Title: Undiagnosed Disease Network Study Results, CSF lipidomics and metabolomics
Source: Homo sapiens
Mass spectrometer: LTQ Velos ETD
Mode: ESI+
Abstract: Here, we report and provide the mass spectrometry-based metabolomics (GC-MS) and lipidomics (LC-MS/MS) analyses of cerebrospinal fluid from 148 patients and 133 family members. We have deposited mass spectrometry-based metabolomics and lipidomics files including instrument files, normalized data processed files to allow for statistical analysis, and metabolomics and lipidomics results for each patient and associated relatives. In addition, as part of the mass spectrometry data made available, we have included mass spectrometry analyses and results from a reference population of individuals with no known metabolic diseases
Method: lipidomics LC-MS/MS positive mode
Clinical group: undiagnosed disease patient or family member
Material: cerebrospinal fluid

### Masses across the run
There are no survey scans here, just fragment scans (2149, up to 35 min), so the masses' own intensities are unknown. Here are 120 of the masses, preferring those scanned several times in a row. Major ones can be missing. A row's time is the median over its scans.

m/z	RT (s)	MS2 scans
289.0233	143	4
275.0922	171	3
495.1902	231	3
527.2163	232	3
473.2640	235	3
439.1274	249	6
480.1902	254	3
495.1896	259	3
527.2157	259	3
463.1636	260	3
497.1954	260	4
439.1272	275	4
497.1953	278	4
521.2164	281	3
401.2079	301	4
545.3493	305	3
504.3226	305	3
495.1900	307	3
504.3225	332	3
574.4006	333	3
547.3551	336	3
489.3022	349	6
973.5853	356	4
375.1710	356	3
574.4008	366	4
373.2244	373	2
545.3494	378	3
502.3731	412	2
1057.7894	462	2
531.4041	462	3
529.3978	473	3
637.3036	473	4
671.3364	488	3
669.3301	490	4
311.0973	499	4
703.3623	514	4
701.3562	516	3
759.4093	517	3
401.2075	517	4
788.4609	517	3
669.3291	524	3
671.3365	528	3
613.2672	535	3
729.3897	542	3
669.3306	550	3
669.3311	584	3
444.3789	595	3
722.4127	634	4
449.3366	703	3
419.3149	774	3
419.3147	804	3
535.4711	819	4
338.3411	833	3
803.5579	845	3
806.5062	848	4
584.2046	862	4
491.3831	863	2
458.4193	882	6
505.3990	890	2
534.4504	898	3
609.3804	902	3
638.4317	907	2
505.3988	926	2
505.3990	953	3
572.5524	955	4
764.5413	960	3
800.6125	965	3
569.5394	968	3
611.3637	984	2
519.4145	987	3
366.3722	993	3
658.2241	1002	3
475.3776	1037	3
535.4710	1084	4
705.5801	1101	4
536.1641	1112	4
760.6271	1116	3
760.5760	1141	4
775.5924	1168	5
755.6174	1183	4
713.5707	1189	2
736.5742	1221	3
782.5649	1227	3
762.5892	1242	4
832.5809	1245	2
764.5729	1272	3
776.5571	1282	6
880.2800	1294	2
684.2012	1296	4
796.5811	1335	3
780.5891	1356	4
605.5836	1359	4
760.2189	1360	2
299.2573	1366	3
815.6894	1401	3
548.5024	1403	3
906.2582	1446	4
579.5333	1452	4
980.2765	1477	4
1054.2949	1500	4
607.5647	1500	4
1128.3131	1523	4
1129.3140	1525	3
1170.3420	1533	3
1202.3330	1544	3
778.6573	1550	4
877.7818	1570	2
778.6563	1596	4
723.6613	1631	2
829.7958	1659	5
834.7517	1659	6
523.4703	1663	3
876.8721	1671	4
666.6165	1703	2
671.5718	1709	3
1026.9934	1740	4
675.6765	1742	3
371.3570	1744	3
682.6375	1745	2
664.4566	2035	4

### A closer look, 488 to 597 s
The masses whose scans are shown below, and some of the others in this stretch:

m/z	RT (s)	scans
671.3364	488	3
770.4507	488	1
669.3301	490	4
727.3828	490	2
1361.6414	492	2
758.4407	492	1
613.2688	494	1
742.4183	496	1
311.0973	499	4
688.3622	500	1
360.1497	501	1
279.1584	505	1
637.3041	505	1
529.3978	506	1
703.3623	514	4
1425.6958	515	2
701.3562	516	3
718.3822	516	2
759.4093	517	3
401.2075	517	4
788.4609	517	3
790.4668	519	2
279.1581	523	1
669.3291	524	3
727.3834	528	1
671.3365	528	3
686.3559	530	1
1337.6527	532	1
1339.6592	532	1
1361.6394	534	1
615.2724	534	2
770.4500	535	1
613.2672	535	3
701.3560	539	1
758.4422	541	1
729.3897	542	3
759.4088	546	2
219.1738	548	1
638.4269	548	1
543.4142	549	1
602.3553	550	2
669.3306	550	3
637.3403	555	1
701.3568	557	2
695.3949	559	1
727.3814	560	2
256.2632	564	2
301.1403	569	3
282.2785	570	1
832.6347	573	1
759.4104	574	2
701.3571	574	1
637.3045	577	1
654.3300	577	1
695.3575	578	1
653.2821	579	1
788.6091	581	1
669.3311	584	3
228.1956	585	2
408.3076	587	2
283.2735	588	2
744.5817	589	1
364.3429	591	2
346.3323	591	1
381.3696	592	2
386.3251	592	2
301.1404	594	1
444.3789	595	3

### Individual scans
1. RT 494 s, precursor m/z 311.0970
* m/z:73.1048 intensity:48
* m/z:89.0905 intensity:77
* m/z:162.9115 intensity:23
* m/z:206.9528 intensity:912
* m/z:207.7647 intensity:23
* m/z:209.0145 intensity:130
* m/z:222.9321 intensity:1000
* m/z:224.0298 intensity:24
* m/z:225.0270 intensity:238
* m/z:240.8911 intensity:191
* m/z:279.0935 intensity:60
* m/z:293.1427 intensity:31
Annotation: Likely siloxane background ion. This scan alone may not settle the call.

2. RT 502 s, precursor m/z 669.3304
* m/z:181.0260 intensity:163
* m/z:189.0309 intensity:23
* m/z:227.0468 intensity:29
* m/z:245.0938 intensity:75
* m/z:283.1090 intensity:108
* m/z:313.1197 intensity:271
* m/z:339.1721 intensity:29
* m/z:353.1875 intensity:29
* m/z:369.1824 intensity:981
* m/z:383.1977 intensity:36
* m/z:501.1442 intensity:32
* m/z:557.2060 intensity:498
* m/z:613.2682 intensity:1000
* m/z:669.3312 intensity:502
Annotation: Formula candidates: C41H46N2NaO5+ 0.11. Precursor loses C4H8 to 613.2682.

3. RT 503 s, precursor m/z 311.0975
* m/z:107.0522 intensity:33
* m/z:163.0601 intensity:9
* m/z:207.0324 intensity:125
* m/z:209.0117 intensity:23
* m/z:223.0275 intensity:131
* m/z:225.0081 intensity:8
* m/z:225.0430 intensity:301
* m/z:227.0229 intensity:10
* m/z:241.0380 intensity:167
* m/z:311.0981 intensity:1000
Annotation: Likely siloxane background ion.

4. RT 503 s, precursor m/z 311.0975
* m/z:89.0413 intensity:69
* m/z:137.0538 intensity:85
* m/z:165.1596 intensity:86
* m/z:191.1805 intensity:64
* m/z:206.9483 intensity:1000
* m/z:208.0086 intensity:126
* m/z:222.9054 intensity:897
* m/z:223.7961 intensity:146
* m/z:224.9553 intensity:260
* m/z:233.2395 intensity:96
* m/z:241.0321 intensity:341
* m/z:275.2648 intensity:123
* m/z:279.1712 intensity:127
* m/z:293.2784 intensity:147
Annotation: Likely siloxane background ion. This scan alone may not settle the call.

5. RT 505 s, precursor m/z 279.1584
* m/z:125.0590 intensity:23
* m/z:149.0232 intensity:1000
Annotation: Ion C16H23O4+, likely [M+H]+ of C16H22O4; structure open. Class: Benzene and substituted derivatives.
Peak assignments:
  149.0232: C8H5O3+

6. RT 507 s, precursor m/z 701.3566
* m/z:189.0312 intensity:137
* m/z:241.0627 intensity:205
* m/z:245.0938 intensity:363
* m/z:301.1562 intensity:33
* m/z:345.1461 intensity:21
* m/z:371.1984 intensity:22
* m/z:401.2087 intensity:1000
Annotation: Best ion formula, uncertain: C35H59O10P2+.
Peak assignments:
  189.0312: C7H10O4P+
  241.0627: C11H14O4P+
  245.0938: C11H18O4P+
  401.2087: C20H34O6P+

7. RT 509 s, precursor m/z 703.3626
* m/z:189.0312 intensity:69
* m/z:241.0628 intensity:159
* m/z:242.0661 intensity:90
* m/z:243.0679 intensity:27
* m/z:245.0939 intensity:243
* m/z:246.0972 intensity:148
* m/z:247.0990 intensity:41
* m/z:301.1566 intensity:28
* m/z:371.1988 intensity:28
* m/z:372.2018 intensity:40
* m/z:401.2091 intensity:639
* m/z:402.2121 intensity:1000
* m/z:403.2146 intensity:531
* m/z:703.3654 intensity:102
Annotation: Best ion formula, uncertain: C35H59O10P2+. The selected precursor is its M+2 isotope peak.

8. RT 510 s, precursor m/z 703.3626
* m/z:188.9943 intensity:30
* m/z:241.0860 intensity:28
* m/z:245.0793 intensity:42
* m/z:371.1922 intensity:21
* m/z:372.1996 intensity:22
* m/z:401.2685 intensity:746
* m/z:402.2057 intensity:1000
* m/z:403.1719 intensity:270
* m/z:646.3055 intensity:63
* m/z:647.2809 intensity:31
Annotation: Best ion formula, uncertain: C35H59O10P2+. The selected precursor is its M+2 isotope peak.

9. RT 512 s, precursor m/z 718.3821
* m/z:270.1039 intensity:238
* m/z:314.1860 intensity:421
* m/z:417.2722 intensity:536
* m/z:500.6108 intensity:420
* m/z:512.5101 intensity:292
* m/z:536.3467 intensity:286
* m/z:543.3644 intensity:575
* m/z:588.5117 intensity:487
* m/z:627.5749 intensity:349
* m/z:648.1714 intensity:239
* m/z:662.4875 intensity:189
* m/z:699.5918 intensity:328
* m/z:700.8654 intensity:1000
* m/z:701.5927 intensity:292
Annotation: Best ion formula, uncertain: C35H62NO10P2+. This ion alone may not settle the call. Much of the strong signal is not assigned to this ion.

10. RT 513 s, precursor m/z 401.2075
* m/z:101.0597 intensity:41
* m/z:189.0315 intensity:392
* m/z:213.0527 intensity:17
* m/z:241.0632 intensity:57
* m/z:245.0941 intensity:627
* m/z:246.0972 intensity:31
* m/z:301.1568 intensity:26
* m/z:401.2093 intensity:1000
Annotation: Formula candidates: C25H30NaO3+ 0.14. Low-mass fragments fit 101.0597 C5H9O2+.

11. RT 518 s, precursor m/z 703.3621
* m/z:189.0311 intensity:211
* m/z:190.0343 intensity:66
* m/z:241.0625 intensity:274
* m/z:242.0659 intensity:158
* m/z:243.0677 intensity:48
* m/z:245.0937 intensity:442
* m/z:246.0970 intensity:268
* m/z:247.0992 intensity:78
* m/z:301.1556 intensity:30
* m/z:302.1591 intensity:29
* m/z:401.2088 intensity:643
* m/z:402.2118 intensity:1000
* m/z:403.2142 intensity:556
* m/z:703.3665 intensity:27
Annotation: Best ion formula, uncertain: C35H59O10P2+. The selected precursor is its M+2 isotope peak.

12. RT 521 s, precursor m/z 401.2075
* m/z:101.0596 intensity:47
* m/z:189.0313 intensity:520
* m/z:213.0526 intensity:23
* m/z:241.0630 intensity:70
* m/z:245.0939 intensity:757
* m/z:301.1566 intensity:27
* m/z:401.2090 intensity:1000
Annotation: Formula candidates: C20H34O6P+ 0.52. Assuming C20H34O6P+: assigned product ions: 245.0939 C11H18O4P+, 241.0630 C11H14O4P+, 189.0313 C7H10O4P+, 101.0596 C5H9O2+.

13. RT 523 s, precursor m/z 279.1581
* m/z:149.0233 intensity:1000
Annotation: [M+H]+ of C16H22O4; a weak lead is Dibutyl phthalate, CCCCOC(=O)c1ccccc1C(=O)OCCCC or something close to it. Class: Benzene and substituted derivatives.
Peak assignments:
  149.0233: C8H5O3+

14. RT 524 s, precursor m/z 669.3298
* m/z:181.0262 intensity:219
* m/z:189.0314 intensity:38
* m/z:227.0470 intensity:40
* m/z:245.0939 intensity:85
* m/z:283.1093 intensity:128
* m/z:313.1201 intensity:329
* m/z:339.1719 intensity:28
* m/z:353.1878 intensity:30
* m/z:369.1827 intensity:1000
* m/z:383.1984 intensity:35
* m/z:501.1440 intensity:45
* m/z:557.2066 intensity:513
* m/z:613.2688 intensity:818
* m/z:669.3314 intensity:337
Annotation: Formula candidates: C41H46N2NaO5+ 0.13. Precursor loses C4H8 to 613.2688.

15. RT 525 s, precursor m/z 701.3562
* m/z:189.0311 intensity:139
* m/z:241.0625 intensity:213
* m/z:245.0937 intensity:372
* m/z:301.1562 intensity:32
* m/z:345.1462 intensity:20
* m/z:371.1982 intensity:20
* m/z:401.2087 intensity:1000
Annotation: Best ion formula, uncertain: C35H59O10P2+.
Peak assignments:
  189.0311: C7H10O4P+
  241.0625: C11H14O4P+
  245.0937: C11H18O4P+
  401.2087: C20H34O6P+

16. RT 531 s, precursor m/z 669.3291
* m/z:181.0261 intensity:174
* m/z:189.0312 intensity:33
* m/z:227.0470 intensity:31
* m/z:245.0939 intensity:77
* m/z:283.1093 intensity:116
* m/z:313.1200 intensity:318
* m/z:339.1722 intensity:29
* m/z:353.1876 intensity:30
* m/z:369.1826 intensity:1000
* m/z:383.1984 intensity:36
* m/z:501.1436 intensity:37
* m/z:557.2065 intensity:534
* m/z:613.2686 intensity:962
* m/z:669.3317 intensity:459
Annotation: Formula candidates: C41H46N2NaO5+ 0.22. Precursor loses C4H8 to 613.2686.

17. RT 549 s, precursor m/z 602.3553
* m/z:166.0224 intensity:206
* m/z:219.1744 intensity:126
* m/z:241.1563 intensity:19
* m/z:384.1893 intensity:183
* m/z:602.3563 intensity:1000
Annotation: [M+Na]+ of C34H49N3O5, probably Cn1c(=O)n(Cc2cc(C(C)(C)C)c(O)c(C(C)(C)C)c2)c(=O)n(Cc2cc(C(C)(C)C)c(O)c(C(C)(C)C)c2)c1=O. Class: Benzene and substituted derivatives.
Peak assignments:
  166.0224: C4H5N3NaO3+
  219.1744: C15H23O+ from *Cc1cc(C(C)(C)C)c(O)c(C(C)(C)C)c1
  241.1563: C15H22NaO+
  384.1893: C19H27N3NaO4+
  602.3563: precursor
Structure candidates for C34H49N3O5 [M+Na]+, most likely first:
  Cn1c(=O)n(Cc2cc(C(C)(C)C)c(O)c(C(C)(C)C)c2)c(=O)n(Cc2cc(C(C)(C)C)c(O)c(C(C)(C)C)c2)c1=O, p=77%
  other, p=23%

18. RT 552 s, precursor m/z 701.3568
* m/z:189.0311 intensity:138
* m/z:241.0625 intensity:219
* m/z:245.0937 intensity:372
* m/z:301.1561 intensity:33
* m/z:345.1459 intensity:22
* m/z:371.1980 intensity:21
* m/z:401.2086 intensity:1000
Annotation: Best ion formula, uncertain: C35H59O10P2+.
Peak assignments:
  189.0311: C7H10O4P+
  241.0625: C11H14O4P+
  245.0937: C11H18O4P+
  401.2086: C20H34O6P+

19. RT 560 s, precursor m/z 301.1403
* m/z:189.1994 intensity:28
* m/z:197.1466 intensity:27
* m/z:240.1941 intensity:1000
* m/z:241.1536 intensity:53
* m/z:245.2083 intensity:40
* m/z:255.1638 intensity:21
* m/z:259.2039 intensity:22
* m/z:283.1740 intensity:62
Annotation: Composition C16H22NaO4+; not identified further. This ion alone may not settle the call.

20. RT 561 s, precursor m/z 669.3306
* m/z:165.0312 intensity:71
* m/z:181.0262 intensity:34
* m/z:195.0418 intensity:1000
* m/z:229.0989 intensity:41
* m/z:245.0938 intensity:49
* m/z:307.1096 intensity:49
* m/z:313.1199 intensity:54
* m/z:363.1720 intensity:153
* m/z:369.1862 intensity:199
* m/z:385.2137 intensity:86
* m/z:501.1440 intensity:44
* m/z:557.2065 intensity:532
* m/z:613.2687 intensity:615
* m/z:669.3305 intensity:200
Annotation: Formula candidates: C41H46N2NaO5+ 0.14. Precursor loses C4H8 to 613.2687.

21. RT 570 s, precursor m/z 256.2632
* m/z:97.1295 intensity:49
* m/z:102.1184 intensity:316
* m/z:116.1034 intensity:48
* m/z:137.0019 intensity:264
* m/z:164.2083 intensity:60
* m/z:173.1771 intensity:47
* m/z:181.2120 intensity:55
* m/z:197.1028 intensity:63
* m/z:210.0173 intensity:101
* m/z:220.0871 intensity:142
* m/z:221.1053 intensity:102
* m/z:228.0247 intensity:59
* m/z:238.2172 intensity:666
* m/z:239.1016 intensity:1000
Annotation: Best ion formula, uncertain: C16H34NO+. This scan alone may not settle the call. Much of the strong signal is not assigned to this ion.

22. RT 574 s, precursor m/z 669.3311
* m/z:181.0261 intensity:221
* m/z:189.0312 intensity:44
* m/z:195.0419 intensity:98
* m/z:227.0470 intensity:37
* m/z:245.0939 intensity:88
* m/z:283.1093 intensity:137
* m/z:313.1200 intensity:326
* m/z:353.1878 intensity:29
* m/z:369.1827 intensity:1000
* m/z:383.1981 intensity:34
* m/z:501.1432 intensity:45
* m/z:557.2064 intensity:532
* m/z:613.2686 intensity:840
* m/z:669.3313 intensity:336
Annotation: Formula candidates: C41H46N2NaO5+ 0.09. Precursor loses C4H8 to 613.2686.

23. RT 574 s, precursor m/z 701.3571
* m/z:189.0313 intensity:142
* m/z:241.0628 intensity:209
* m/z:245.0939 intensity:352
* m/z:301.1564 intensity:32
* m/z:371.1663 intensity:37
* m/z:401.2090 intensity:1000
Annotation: Best ion formula, uncertain: C35H59O10P2+.
Peak assignments:
  189.0313: C7H10O4P+
  241.0628: C11H14O4P+
  245.0939: C11H18O4P+
  401.2090: C20H34O6P+

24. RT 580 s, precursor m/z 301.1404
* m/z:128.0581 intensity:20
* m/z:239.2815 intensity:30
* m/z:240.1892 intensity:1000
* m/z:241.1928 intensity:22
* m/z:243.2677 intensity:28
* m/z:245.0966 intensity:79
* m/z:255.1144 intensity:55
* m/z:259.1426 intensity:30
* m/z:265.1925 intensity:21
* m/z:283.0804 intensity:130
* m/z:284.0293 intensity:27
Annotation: Composition C16H22NaO4+; not identified further. This ion alone may not settle the call.

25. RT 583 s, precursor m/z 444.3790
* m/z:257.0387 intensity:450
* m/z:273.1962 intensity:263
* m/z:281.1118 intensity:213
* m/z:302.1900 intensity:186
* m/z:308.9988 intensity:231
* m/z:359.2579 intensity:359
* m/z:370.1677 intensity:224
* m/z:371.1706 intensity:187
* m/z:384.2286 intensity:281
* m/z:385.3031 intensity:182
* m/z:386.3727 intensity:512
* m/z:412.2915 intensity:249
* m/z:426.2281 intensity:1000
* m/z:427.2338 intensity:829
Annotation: Best ion formula, uncertain: C24H50N3O4+. This scan alone may not settle the call. Much of the strong signal is not assigned to this ion.

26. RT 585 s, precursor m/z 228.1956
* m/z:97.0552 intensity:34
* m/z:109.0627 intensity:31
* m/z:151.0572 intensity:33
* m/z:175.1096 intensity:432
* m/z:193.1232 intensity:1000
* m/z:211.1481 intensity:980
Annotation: Composition C13H26NO2+; not identified further. This scan alone may not settle the call. Much of the strong signal is not assigned to this ion.

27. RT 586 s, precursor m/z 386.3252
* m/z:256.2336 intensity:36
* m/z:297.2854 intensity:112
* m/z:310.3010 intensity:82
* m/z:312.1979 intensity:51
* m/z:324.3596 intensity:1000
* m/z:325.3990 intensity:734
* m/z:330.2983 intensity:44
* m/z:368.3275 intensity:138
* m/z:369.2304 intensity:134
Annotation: Best ion formula, uncertain: C22H44NO4+.

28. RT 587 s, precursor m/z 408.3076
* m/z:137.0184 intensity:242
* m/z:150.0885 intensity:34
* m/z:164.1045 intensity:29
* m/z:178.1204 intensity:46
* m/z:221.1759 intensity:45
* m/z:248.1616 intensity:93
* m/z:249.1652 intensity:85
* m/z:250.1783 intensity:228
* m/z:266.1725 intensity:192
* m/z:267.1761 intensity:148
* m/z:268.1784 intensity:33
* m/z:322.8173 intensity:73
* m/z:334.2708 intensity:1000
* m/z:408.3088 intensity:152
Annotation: Best ion formula, uncertain: C22H43NNaO4+. This ion alone may not settle the call.
Peak assignments:
  178.1204: C9H17NNaO+
  248.1616: C13H23NNaO2+
  250.1783: C13H25NNaO2+
  266.1725: C13H25NNaO3+
  334.2708: C19H37NNaO2+
  408.3088: precursor

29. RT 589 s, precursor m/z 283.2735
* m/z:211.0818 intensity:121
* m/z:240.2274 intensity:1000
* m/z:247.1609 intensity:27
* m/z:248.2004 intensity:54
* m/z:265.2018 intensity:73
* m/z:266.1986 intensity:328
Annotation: Best ion formula, uncertain: C17H35N2O+. This scan alone may not settle the call. Much of the strong signal is not assigned to this ion.

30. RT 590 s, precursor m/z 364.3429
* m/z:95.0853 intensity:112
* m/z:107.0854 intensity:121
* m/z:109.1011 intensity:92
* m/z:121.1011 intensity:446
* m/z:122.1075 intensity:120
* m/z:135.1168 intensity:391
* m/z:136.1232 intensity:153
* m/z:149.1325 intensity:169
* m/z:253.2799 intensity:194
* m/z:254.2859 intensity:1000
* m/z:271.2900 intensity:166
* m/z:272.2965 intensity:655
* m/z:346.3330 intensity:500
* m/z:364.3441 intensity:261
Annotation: Precursor loses H2O to 346.3330. Low-mass fragments fit 149.1325 C11H17+, 135.1168 C10H15+, 121.1011 C9H13+, 109.1011 C8H13+, 107.0854 C8H11+, 95.0853 C7H11+.

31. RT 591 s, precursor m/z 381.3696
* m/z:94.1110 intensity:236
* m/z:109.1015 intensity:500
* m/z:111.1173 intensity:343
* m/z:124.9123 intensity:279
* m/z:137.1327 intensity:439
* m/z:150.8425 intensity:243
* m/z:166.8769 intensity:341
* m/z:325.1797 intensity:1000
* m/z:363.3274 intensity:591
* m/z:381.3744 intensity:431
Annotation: Low-mass fragments fit 137.1327 C10H17+, 111.1173 C8H15+, 109.1015 C8H13+.

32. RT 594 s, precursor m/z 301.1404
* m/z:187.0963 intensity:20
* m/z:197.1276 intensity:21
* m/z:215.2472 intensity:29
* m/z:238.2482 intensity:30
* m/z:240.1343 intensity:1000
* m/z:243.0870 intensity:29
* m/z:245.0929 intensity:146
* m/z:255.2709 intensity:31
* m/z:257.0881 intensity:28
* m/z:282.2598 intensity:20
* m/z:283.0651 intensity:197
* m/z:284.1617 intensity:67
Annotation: Best ion formula, uncertain: C16H22NaO4+.

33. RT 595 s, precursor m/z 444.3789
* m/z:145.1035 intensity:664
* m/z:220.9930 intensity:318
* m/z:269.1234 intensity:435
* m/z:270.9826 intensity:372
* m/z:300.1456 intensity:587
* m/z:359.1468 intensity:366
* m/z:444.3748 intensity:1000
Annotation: Best ion formula, uncertain: C24H50N3O4+. This scan alone may not settle the call.

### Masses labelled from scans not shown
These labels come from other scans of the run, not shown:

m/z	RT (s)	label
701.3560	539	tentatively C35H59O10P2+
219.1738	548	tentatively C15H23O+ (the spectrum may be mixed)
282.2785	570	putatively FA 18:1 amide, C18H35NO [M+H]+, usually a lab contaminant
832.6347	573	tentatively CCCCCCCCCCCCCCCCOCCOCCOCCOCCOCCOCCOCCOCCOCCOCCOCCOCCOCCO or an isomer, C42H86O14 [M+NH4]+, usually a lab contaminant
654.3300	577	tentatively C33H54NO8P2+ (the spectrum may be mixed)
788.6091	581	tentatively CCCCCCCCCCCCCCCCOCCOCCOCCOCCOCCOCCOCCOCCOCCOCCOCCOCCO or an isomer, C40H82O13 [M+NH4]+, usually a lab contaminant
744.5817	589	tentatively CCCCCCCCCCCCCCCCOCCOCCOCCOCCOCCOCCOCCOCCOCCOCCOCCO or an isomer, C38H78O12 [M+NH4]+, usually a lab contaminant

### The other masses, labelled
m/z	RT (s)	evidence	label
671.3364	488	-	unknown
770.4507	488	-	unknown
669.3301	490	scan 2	unknown
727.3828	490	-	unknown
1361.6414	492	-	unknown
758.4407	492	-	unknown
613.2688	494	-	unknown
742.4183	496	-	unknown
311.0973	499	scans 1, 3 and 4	probably a siloxane background ion
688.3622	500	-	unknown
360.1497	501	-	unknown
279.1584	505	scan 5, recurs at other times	probably C16H22O4 [M+H]+ (perhaps background, or a peak's tail)
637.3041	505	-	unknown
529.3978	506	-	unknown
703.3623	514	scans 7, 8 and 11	perhaps an isotope peak of C35H59O10P2+
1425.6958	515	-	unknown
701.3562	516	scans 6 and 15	tentatively C35H59O10P2+
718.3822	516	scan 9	tentatively C35H62NO10P2+ (the spectrum may be mixed)
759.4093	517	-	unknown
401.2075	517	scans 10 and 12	unknown
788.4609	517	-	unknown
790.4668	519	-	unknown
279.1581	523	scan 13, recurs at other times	tentatively Dibutyl phthalate or an isomer, C16H22O4 [M+H]+, usually a lab contaminant (perhaps background, or a peak's tail)
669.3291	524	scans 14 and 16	unknown
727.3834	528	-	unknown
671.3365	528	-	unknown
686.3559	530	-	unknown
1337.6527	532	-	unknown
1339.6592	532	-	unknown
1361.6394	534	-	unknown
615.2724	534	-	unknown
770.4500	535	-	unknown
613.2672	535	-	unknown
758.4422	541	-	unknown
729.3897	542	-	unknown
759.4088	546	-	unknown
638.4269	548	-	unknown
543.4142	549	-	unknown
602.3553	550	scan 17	likely Cn1c(=O)n(Cc2cc(C(C)(C)C)c(O)c(C(C)(C)C)c2)c(=O)n(Cc2cc(C(C)(C)C)c(O)c(C(C)(C)C)c2)c1=O, C34H49N3O5 [M+Na]+, usually a lab contaminant
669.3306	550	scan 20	unknown
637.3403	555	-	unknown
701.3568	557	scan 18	tentatively C35H59O10P2+
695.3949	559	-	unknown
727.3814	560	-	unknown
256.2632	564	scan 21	tentatively C16H34NO+ (the spectrum may be mixed)
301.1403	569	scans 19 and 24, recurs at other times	probably C16H22NaO4+ (perhaps background, or a peak's tail)
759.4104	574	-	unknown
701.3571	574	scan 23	tentatively C35H59O10P2+
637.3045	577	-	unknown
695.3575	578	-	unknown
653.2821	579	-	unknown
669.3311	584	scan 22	unknown
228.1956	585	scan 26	probably C13H26NO2+ (the spectrum may be mixed)
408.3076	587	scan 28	tentatively C22H43NNaO4+
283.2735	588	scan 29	tentatively C17H35N2O+ (the spectrum may be mixed)
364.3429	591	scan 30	unknown
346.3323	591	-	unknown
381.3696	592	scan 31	unknown
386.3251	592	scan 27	tentatively C22H44NO4+
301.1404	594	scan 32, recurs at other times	tentatively C16H22NaO4+ (perhaps background, or a peak's tail)
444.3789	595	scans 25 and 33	tentatively C24H50N3O4+ (the spectrum may be mixed)